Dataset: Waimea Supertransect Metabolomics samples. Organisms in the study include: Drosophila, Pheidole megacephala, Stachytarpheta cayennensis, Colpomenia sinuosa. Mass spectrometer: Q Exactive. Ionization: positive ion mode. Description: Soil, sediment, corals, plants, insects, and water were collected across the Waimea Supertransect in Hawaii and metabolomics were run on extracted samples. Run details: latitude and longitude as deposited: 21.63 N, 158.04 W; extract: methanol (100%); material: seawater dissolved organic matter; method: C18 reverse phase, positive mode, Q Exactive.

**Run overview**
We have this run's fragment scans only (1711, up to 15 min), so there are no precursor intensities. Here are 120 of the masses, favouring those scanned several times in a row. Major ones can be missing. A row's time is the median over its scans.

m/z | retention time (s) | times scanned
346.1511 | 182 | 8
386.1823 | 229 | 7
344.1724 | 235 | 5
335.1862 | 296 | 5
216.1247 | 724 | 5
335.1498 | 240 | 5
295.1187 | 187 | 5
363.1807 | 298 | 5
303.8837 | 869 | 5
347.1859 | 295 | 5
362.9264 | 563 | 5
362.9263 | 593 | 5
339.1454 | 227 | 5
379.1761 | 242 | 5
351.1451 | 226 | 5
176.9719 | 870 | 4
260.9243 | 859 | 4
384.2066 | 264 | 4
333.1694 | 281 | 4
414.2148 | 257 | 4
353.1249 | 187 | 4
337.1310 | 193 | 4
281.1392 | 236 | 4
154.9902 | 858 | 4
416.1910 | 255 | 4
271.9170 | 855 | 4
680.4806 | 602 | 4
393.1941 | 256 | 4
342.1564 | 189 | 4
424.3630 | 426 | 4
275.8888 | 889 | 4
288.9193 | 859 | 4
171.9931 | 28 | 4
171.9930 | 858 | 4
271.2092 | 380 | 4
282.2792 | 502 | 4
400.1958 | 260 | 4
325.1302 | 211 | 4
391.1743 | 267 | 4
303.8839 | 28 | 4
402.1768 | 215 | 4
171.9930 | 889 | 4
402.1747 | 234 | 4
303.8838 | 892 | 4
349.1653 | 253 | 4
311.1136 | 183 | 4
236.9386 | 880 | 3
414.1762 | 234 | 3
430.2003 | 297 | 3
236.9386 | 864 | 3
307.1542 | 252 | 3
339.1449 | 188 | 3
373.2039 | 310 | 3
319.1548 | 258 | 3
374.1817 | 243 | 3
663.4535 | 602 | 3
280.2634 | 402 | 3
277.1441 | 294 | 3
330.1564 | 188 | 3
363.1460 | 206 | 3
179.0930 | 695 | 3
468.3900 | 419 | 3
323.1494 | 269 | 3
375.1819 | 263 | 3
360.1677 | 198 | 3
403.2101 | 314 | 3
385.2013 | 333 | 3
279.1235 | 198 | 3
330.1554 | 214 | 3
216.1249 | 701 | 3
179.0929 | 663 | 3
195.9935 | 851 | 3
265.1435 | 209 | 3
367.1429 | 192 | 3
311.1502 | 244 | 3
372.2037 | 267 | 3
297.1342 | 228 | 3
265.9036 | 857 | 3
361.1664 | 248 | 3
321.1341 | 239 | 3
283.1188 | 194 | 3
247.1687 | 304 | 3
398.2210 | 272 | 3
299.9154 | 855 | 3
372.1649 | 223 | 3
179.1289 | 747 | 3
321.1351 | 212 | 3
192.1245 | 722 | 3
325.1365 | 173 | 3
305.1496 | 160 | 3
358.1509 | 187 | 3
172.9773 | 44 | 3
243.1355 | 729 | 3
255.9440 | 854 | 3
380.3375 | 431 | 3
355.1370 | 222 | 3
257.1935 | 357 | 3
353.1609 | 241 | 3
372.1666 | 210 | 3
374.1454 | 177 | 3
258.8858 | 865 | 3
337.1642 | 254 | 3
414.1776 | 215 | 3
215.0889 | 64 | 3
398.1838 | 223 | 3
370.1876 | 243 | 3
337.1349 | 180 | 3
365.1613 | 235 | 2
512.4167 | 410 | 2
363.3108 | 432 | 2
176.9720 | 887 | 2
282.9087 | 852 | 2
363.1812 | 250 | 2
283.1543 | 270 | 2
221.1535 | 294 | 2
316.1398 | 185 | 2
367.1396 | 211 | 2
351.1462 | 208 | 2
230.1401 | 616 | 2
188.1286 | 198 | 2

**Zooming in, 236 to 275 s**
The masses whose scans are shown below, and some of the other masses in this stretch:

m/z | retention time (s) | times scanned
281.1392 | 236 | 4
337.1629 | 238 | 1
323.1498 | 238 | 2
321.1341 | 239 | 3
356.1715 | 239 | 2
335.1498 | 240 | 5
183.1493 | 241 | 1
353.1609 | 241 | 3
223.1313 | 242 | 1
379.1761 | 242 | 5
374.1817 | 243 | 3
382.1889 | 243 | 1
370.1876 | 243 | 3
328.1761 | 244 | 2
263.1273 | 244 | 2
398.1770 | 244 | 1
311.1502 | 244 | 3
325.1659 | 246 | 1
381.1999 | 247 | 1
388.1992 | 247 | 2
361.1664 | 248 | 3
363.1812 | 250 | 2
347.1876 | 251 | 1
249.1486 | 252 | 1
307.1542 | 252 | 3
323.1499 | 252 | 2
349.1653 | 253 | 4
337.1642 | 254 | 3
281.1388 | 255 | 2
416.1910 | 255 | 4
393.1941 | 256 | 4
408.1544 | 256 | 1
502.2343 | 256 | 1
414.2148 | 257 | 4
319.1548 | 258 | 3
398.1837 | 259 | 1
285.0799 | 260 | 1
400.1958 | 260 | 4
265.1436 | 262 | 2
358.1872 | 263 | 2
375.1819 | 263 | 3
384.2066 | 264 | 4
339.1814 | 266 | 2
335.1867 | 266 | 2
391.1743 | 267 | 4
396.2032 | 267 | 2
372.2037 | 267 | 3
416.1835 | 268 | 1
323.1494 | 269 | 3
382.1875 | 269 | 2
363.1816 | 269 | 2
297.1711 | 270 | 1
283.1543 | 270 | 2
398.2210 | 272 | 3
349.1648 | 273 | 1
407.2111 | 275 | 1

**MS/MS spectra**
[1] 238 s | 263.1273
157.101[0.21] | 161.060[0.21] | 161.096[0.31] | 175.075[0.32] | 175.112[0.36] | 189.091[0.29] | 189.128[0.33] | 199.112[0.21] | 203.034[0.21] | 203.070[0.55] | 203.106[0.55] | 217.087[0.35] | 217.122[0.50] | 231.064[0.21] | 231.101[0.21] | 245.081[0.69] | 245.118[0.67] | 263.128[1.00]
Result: The ion is C15H19O4+.
Assigned peaks: 157.101: C12H13+ (loss of C3H6O4) | 161.060: C10H9O2+ (loss of C5H10O2) | 161.096: C11H13O+ (loss of C4H6O3) | 175.075: C11H11O2+ (loss of C4H8O2) | 175.112: C12H15O+ (loss of C3H4O3) | 189.091: C12H13O2+ (loss of C3H6O2) | 189.128: C13H17O+ (loss of C2H2O3) | 199.112: C14H15O+ (loss of CH2O2 + H2O) | 203.070: C12H11O3+ (loss of C3H8O) | 203.106: C13H15O2+ (loss of C2H4O2) | 217.087: C13H13O3+ (loss of C2H6O) | 217.122: C14H17O2+ (loss of CH2O2) | 231.101: C14H15O3+ (loss of CH4O) | 245.118: C15H17O3+ (loss of H2O) | 263.128: C15H19O4+ precursor

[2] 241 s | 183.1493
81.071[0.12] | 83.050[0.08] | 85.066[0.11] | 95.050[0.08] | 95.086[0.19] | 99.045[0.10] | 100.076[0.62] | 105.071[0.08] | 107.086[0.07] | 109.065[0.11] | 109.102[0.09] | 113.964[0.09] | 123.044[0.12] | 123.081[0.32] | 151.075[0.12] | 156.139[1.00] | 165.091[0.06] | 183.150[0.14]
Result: Likely formula C10H18N2O ([M+H]+, ion C10H19N2O+).
Assigned peaks: 81.071: C6H9+ (loss of C4H10N2O) | 83.050: C5H7O+ (loss of C5H12N2) | 85.066: C5H9O+ (loss of C5H10N2) | 95.050: C6H7O+ (loss of C4H12N2) | 95.086: C7H11+ (loss of C3H8N2O) | 100.076: C5H10NO+ (loss of C5H9N) | 105.071: C8H9+ | 107.086: C8H11+ (loss of C2H8N2O) | 109.065: C7H9O+ (loss of C3H10N2) | 109.102: C8H13+ (loss of C2H6N2O) | 123.081: C8H11O+ (loss of C2H8N2) | 156.139: C9H18NO+ (loss of HCN) | 183.150: C10H19N2O+ precursor

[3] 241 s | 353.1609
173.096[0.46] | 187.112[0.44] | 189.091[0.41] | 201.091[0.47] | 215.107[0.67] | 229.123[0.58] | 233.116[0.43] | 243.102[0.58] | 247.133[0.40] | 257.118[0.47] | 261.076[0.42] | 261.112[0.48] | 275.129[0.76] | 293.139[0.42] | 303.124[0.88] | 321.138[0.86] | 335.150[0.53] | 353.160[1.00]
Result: Likely formula C18H24O7 ([M+H]+, ion C18H25O7+).
Assigned peaks: 173.096: C12H13O+ (loss of C6H12O6) | 187.112: C13H15O+ (loss of C5H10O6) | 189.091: C12H13O2+ (loss of C6H12O5) | 201.091: C13H13O2+ (loss of C5H12O5) | 215.107: C14H15O2+ (loss of C4H10O5) | 229.123: C15H17O2+ (loss of C3H8O5) | 243.102: C15H15O3+ | 247.133: C15H19O3+ (loss of C3H6O4) | 257.118: C16H17O3+ | 261.112: C15H17O4+ (loss of C3H8O3) | 275.129: C16H19O4+ (loss of C2H6O3) | 293.139: C16H21O5+ (loss of C2H4O2) | 303.124: C17H19O5+ | 335.150: C18H23O6+ (loss of H2O) | 353.160: C18H25O7+ precursor

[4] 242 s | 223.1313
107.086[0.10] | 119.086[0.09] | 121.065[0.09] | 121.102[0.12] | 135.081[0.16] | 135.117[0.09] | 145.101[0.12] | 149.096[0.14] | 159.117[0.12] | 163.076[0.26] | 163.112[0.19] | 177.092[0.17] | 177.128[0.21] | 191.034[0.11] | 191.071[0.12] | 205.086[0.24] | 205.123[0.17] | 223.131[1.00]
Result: Mass differences fit H2O to 205.123, CH2O2 to 177.128, C2H4O2 to 163.112, CH2O2 + H2O to 159.117. Small ions: 159.117 C12H15+, 145.101 C11H13+, 135.117 C10H15+, 119.086 C9H11+.

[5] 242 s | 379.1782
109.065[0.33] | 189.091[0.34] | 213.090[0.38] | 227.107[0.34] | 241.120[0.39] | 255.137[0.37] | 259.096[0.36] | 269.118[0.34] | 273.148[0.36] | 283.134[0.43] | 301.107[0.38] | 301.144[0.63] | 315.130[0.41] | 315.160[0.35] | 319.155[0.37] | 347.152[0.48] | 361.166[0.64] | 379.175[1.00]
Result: Likely formula C20H26O7 ([M+H]+, ion C20H27O7+).
Assigned peaks: 109.065: C7H9O+ | 189.091: C12H13O2+ (loss of C8H14O5) | 227.107: C15H15O2+ (loss of C5H12O5) | 259.096: C15H15O4+ (loss of C5H12O3) | 269.118: C17H17O3+ | 283.134: C18H19O3+ | 301.107: C17H17O5+ | 301.144: C18H21O4+ (loss of C2H6O3) | 315.160: C19H23O4+ (loss of CH2O2 + H2O) | 319.155: C18H23O5+ (loss of C2H4O2) | 347.152: C19H23O6+ (loss of CH4O) | 361.166: C20H25O6+ (loss of H2O) | 379.175: C20H27O7+ precursor

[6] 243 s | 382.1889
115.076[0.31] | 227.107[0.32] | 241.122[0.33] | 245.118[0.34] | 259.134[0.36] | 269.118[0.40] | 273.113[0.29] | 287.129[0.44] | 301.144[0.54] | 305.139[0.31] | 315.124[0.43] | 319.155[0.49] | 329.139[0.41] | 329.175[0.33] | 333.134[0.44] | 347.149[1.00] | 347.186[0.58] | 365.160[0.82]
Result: Likely calcium adduct ion: CaC18H32NO5+.

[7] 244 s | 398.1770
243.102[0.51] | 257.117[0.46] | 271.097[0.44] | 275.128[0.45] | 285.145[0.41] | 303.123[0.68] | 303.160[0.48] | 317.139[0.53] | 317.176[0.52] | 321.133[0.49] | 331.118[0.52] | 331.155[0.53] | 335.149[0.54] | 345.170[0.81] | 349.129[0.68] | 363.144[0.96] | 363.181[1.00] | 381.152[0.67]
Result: Mass differences fit NH3 to 381.152.

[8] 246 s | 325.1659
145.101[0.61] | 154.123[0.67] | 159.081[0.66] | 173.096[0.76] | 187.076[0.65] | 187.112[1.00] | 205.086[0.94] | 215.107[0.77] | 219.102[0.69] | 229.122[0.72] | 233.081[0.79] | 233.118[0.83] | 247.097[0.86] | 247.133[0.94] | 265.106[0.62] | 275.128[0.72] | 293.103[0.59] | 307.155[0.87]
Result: Likely formula C17H24O6 ([M+H]+, ion C17H25O6+).
Assigned peaks: 145.101: C11H13+ (loss of C6H12O6) | 159.081: C11H11O+ (loss of C6H14O5) | 173.096: C12H13O+ (loss of C5H12O5) | 187.112: C13H15O+ (loss of C4H10O5) | 205.086: C12H13O3+ (loss of C5H12O3) | 215.107: C14H15O2+ | 219.102: C13H15O3+ (loss of C4H10O3) | 229.122: C15H17O2+ | 233.118: C14H17O3+ (loss of C3H8O3) | 247.097: C14H15O4+ | 247.133: C15H19O3+ (loss of C2H6O3) | 275.128: C16H19O4+ | 307.155: C17H23O5+ (loss of H2O)

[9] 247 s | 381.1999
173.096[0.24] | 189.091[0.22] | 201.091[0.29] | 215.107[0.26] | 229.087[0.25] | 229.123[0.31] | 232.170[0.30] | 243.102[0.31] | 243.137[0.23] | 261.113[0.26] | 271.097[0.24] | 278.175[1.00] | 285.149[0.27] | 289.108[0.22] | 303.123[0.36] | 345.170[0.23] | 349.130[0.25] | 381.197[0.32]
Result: Not annotated.

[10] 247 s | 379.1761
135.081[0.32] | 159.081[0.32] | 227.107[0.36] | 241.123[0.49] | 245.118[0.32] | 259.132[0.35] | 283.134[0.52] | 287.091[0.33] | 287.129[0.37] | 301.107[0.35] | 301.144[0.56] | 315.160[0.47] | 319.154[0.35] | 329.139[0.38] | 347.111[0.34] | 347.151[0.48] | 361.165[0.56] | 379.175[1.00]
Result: Likely formula C20H26O7 ([M+H]+, ion C20H27O7+).
Assigned peaks: 135.081: C9H11O+ | 159.081: C11H11O+ | 227.107: C15H15O2+ (loss of C5H12O5) | 241.123: C16H17O2+ (loss of C4H10O5) | 245.118: C15H17O3+ (loss of C5H10O4) | 259.132: C16H19O3+ (loss of C4H8O4) | 283.134: C18H19O3+ | 287.129: C17H19O4+ (loss of C3H8O3) | 301.107: C17H17O5+ | 301.144: C18H21O4+ (loss of C2H6O3) | 315.160: C19H23O4+ (loss of CH2O2 + H2O) | 319.154: C18H23O5+ (loss of C2H4O2) | 329.139: C19H21O5+ | 347.151: C19H23O6+ (loss of CH4O) | 361.165: C20H25O6+ (loss of H2O) | 379.175: C20H27O7+ precursor

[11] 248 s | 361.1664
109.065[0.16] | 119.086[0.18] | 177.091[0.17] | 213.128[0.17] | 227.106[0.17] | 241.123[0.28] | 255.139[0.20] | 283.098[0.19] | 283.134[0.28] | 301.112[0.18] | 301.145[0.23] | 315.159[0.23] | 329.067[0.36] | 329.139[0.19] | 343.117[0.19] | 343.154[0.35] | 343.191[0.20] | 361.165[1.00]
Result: Likely formula C20H24O6 ([M+H]+, ion C20H25O6+).
Assigned peaks: 109.065: C7H9O+ | 119.086: C9H11+ | 177.091: C11H13O2+ (loss of C9H12O4) | 213.128: C15H17O+ (loss of C5H8O5) | 227.106: C15H15O2+ (loss of C5H10O4) | 241.123: C16H17O2+ (loss of C4H8O4) | 255.139: C17H19O2+ (loss of C3H6O4) | 283.098: C17H15O4+ | 283.134: C18H19O3+ (loss of C2H6O3) | 301.145: C18H21O4+ (loss of C2H4O2) | 315.159: C19H23O4+ (loss of CH2O2) | 329.139: C19H21O5+ (loss of CH4O) | 343.154: C20H23O5+ (loss of H2O) | 361.165: C20H25O6+ precursor

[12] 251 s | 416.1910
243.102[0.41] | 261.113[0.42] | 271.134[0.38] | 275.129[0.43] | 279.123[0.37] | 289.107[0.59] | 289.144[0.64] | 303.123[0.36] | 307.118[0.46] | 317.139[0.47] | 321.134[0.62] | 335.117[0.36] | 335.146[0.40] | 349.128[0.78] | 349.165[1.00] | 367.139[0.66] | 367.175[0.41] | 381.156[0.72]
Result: Likely formula C19H26O9 ([M+NH4]+, ion C19H30NO9+).
Assigned peaks: 271.134: C17H19O3+ | 275.129: C16H19O4+ | 279.123: C15H19O5+ (loss of C4H11NO4) | 289.107: C16H17O5+ | 289.144: C17H21O4+ | 303.123: C17H19O5+ | 307.118: C16H19O6+ | 317.139: C18H21O5+ | 321.134: C17H21O6+ | 349.128: C18H21O7+ | 367.139: C18H23O8+ | 381.156: C19H25O8+ (loss of H2O + NH3)

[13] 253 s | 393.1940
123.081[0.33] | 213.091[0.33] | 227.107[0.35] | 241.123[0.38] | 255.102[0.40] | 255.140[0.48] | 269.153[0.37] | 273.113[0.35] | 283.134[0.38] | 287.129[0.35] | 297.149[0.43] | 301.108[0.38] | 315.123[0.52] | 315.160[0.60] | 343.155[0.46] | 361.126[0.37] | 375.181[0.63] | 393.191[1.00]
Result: Likely formula C21H28O7 ([M+H]+, ion C21H29O7+).
Assigned peaks: 123.081: C8H11O+ | 213.091: C14H13O2+ (loss of C7H16O5) | 227.107: C15H15O2+ (loss of C6H14O5) | 241.123: C16H17O2+ (loss of C5H12O5) | 255.140: C17H19O2+ (loss of C4H10O5) | 273.113: C16H17O4+ (loss of C5H12O3) | 283.134: C18H19O3+ | 287.129: C17H19O4+ (loss of C4H10O3) | 297.149: C19H21O3+ | 315.123: C18H19O5+ | 315.160: C19H23O4+ (loss of C2H6O3) | 343.155: C20H23O5+ | 375.181: C21H27O6+ (loss of H2O) | 393.191: C21H29O7+ precursor

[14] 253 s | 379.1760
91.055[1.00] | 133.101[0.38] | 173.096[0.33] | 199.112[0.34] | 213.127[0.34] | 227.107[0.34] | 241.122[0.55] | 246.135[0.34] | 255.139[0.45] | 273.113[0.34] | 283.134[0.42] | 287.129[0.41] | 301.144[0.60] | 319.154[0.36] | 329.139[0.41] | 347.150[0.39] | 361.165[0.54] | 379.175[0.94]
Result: Likely formula C20H26O7 ([M+H]+, ion C20H27O7+).
Assigned peaks: 91.055: C7H7+ | 133.101: C10H13+ | 173.096: C12H13O+ | 199.112: C14H15O+ (loss of C6H12O6) | 213.127: C15H17O+ (loss of C5H10O6) | 227.107: C15H15O2+ (loss of C5H12O5) | 241.122: C16H17O2+ (loss of C4H10O5) | 255.139: C17H19O2+ (loss of C3H8O5) | 273.113: C16H17O4+ (loss of C4H10O3) | 283.134: C18H19O3+ | 287.129: C17H19O4+ (loss of C3H8O3) | 301.144: C18H21O4+ (loss of C2H6O3) | 319.154: C18H23O5+ (loss of C2H4O2) | 329.139: C19H21O5+ | 347.150: C19H23O6+ (loss of CH4O) | 361.165: C20H25O6+ (loss of H2O) | 379.175: C20H27O7+ precursor

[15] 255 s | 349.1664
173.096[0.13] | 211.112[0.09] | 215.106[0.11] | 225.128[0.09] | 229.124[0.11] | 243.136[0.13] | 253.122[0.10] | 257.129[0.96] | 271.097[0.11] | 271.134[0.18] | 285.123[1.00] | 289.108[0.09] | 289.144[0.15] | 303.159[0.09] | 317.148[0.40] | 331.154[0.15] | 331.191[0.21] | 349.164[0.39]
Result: Likely formula C19H24O6 ([M+H]+, ion C19H25O6+). Much of the strong signal is not assigned to this ion.

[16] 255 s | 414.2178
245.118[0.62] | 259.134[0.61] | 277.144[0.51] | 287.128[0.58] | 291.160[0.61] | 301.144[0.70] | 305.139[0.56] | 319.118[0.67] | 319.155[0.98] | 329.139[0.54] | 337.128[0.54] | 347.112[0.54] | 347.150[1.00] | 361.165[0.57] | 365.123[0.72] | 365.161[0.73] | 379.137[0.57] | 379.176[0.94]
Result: Likely calcium adduct ion: CaC16H39N2O5Cl+.

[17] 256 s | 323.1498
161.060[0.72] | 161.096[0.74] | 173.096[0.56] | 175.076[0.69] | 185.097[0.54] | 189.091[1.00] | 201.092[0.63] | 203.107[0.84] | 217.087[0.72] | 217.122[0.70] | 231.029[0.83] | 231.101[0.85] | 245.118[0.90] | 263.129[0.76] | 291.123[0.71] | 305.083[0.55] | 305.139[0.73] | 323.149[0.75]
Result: Likely formula C17H22O6 ([M+H]+, ion C17H23O6+).
Assigned peaks: 161.060: C10H9O2+ (loss of C7H14O4) | 161.096: C11H13O+ (loss of C6H10O5) | 173.096: C12H13O+ (loss of C5H10O5) | 175.076: C11H11O2+ (loss of C6H12O4) | 185.097: C13H13O+ (loss of C4H10O5) | 189.091: C12H13O2+ (loss of C5H10O4) | 201.092: C13H13O2+ (loss of C4H10O4) | 203.107: C13H15O2+ (loss of C4H8O4) | 217.087: C13H13O3+ (loss of C4H10O3) | 217.122: C14H17O2+ (loss of C3H6O4) | 231.101: C14H15O3+ (loss of C3H8O3) | 245.118: C15H17O3+ (loss of C2H6O3) | 263.129: C15H19O4+ (loss of C2H4O2) | 291.123: C16H19O5+ (loss of CH4O) | 305.139: C17H21O5+ (loss of H2O) | 323.149: C17H23O6+ precursor

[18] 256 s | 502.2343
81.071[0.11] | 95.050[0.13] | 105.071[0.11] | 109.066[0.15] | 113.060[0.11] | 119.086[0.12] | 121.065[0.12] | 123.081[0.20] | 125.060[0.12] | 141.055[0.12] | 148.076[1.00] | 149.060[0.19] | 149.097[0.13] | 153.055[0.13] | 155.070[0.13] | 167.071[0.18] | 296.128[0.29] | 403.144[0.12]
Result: Small ions: 119.086 C9H11+, 109.066 C7H9O+, 105.071 C8H9+, 95.050 C6H7O+, 81.071 C6H9+.

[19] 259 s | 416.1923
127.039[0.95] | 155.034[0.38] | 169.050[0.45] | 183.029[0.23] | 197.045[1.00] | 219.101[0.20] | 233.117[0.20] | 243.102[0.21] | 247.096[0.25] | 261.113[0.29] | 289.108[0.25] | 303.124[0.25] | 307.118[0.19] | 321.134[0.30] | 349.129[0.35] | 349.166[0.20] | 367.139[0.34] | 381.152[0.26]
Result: Likely formula C19H26O9 ([M+NH4]+, ion C19H30NO9+). This scan alone may not settle the call.
Assigned peaks: 127.039: C6H7O3+ | 155.034: C7H7O4+ | 169.050: C8H9O4+ | 183.029: C8H7O5+ | 197.045: C9H9O5+ | 219.101: C13H15O3+ (loss of C6H15NO6) | 233.117: C14H17O3+ (loss of C5H13NO6) | 289.108: C16H17O5+ | 303.124: C17H19O5+ | 307.118: C16H19O6+ | 321.134: C17H21O6+ | 349.129: C18H21O7+ | 367.139: C18H23O8+

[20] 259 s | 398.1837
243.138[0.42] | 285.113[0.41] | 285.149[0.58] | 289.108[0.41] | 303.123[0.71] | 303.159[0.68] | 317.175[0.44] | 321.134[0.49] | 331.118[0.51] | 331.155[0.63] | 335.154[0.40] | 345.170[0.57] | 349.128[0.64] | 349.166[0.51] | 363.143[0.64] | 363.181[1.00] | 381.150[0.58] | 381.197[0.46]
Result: Likely formula C19H24O8 ([M+NH4]+, ion C19H28NO8+).
Assigned peaks: 243.138: C16H19O2+ (loss of C3H9NO6) | 285.113: C17H17O4+ | 285.149: C18H21O3+ | 289.108: C16H17O5+ | 303.123: C17H19O5+ | 303.159: C18H23O4+ (loss of CH5NO4) | 321.134: C17H21O6+ (loss of C2H7NO2) | 331.118: C18H19O6+ | 349.128: C18H21O7+ | 363.143: C19H23O7+ (loss of H2O + NH3)

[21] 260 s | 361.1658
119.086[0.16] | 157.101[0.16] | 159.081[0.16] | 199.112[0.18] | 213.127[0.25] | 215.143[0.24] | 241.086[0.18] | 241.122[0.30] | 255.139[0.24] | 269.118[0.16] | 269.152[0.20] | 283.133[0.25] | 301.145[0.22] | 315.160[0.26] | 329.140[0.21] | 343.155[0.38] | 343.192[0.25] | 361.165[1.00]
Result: Likely formula C20H24O6 ([M+H]+, ion C20H25O6+).
Assigned peaks: 119.086: C9H11+ | 157.101: C12H13+ | 159.081: C11H11O+ | 199.112: C14H15O+ (loss of C6H10O5) | 213.127: C15H17O+ (loss of C5H8O5) | 215.143: C15H19O+ (loss of C5H6O5) | 241.086: C15H13O3+ (loss of C5H12O3) | 241.122: C16H17O2+ (loss of C4H8O4) | 255.139: C17H19O2+ (loss of C3H6O4) | 269.118: C17H17O3+ (loss of C3H8O3) | 283.133: C18H19O3+ (loss of C2H6O3) | 301.145: C18H21O4+ (loss of C2H4O2) | 315.160: C19H23O4+ (loss of CH2O2) | 329.140: C19H21O5+ (loss of CH4O) | 343.155: C20H23O5+ (loss of H2O) | 361.165: C20H25O6+ precursor

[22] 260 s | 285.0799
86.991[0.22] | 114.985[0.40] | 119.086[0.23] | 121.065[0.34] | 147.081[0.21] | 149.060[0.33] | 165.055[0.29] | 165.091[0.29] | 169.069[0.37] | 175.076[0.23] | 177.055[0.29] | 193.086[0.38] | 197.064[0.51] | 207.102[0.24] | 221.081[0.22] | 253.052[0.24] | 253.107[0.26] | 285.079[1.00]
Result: Small ions: 119.086 C9H11+. Ranked ion formulas (unconfirmed): C13H17O5S+, score 0.45.

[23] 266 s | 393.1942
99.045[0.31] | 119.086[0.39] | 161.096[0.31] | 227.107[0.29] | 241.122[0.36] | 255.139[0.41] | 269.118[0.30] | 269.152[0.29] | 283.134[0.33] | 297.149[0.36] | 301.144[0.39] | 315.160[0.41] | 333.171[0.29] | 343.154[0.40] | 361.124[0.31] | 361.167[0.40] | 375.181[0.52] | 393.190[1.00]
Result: Likely formula C21H28O7 ([M+H]+, ion C21H29O7+).
Assigned peaks: 99.045: C5H7O2+ | 119.086: C9H11+ | 161.096: C11H13O+ | 227.107: C15H15O2+ (loss of C6H14O5) | 241.122: C16H17O2+ (loss of C5H12O5) | 255.139: C17H19O2+ (loss of C4H10O5) | 283.134: C18H19O3+ | 297.149: C19H21O3+ | 301.144: C18H21O4+ (loss of C3H8O3) | 315.160: C19H23O4+ (loss of C2H6O3) | 333.171: C19H25O5+ (loss of C2H4O2) | 343.154: C20H23O5+ | 361.167: C20H25O6+ (loss of CH4O) | 375.181: C21H27O6+ (loss of H2O) | 393.190: C21H29O7+ precursor

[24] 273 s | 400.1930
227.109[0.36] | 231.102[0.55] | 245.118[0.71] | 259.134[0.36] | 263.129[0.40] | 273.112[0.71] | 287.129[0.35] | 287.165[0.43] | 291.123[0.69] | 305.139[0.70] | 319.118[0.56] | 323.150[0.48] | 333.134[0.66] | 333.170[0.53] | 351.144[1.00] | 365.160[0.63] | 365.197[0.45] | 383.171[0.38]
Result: Ion formula probably C17H31NNaO8+. Another ion of the same compound would help confirm this.
Assigned peaks: 227.109: C15H15O2+ | 231.102: C14H15O3+ | 245.118: C15H17O3+ | 259.134: C16H19O3+ | 263.129: C15H19O4+ | 383.171: C17H28NaO8+ (loss of NH3)

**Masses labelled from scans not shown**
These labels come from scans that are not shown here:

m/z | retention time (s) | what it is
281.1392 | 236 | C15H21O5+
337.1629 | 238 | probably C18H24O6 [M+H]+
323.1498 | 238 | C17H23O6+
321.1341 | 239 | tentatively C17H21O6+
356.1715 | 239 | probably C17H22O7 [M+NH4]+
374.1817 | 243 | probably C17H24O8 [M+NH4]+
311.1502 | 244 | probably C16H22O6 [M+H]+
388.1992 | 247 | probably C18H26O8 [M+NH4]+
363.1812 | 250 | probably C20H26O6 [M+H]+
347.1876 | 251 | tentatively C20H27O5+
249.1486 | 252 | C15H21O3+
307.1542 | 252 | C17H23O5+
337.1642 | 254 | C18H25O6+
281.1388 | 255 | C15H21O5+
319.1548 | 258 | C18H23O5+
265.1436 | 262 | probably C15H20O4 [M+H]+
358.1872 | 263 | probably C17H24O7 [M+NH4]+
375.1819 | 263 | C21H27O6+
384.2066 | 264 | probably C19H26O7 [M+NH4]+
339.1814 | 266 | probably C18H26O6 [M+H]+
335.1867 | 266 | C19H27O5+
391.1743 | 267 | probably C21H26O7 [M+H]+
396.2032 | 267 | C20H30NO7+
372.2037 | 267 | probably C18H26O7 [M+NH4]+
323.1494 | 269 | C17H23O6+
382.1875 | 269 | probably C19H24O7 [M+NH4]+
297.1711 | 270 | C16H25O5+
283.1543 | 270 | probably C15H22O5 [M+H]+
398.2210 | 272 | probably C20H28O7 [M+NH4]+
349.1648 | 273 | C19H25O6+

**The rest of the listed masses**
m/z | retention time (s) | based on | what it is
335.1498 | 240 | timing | probably [M+H-H2O]+ of the molecule that gives 353.1609 (C18H24O7)
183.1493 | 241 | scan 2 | probably C10H18N2O [M+H]+
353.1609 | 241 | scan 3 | probably C18H24O7 [M+H]+
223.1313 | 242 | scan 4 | unknown
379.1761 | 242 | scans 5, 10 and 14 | probably C20H26O7 [M+H]+
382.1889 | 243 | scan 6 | probably a calcium adduct ion
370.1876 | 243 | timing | probably [M+NH4]+ of the molecule that gives 353.1609 (C18H24O7)
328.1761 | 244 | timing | probably [M+NH4]+ of the molecule that gives 311.1502 (C16H22O6)
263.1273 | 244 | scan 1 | C15H19O4+
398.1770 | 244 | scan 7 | unknown
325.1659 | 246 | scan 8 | probably C17H24O6 [M+H]+
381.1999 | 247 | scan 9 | unknown
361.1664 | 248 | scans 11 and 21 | probably C20H24O6 [M+H]+
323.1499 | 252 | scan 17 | probably C17H22O6 [M+H]+
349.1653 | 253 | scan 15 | probably C19H24O6 [M+H]+ (the spectrum may be mixed)
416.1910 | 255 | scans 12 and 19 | probably C19H26O9 [M+NH4]+
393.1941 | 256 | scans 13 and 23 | probably C21H28O7 [M+H]+
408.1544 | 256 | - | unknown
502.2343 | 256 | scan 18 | unknown
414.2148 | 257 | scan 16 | probably a calcium adduct ion
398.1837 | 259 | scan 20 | probably C19H24O8 [M+NH4]+
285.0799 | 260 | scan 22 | unknown
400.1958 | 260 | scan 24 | tentatively C17H31NNaO8+
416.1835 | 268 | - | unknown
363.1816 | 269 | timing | probably [M+H-H2O]+ of the molecule that gives 398.2210 (C20H28O7)
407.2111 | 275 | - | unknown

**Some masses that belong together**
- At 241 s, 3 masses probably come from one molecule, C18H24O7: 353.1609 [M+H]+, 370.1876 [M+NH4]+ and 335.1498 [M+H-H2O]+.
- At 244 s, 2 masses probably come from one molecule, C16H22O6: 311.1502 [M+H]+ and 328.1761 [M+NH4]+.
- At 272 s, 2 masses probably come from one molecule, C20H28O7: 398.2210 [M+NH4]+ and 363.1816 [M+H-H2O]+.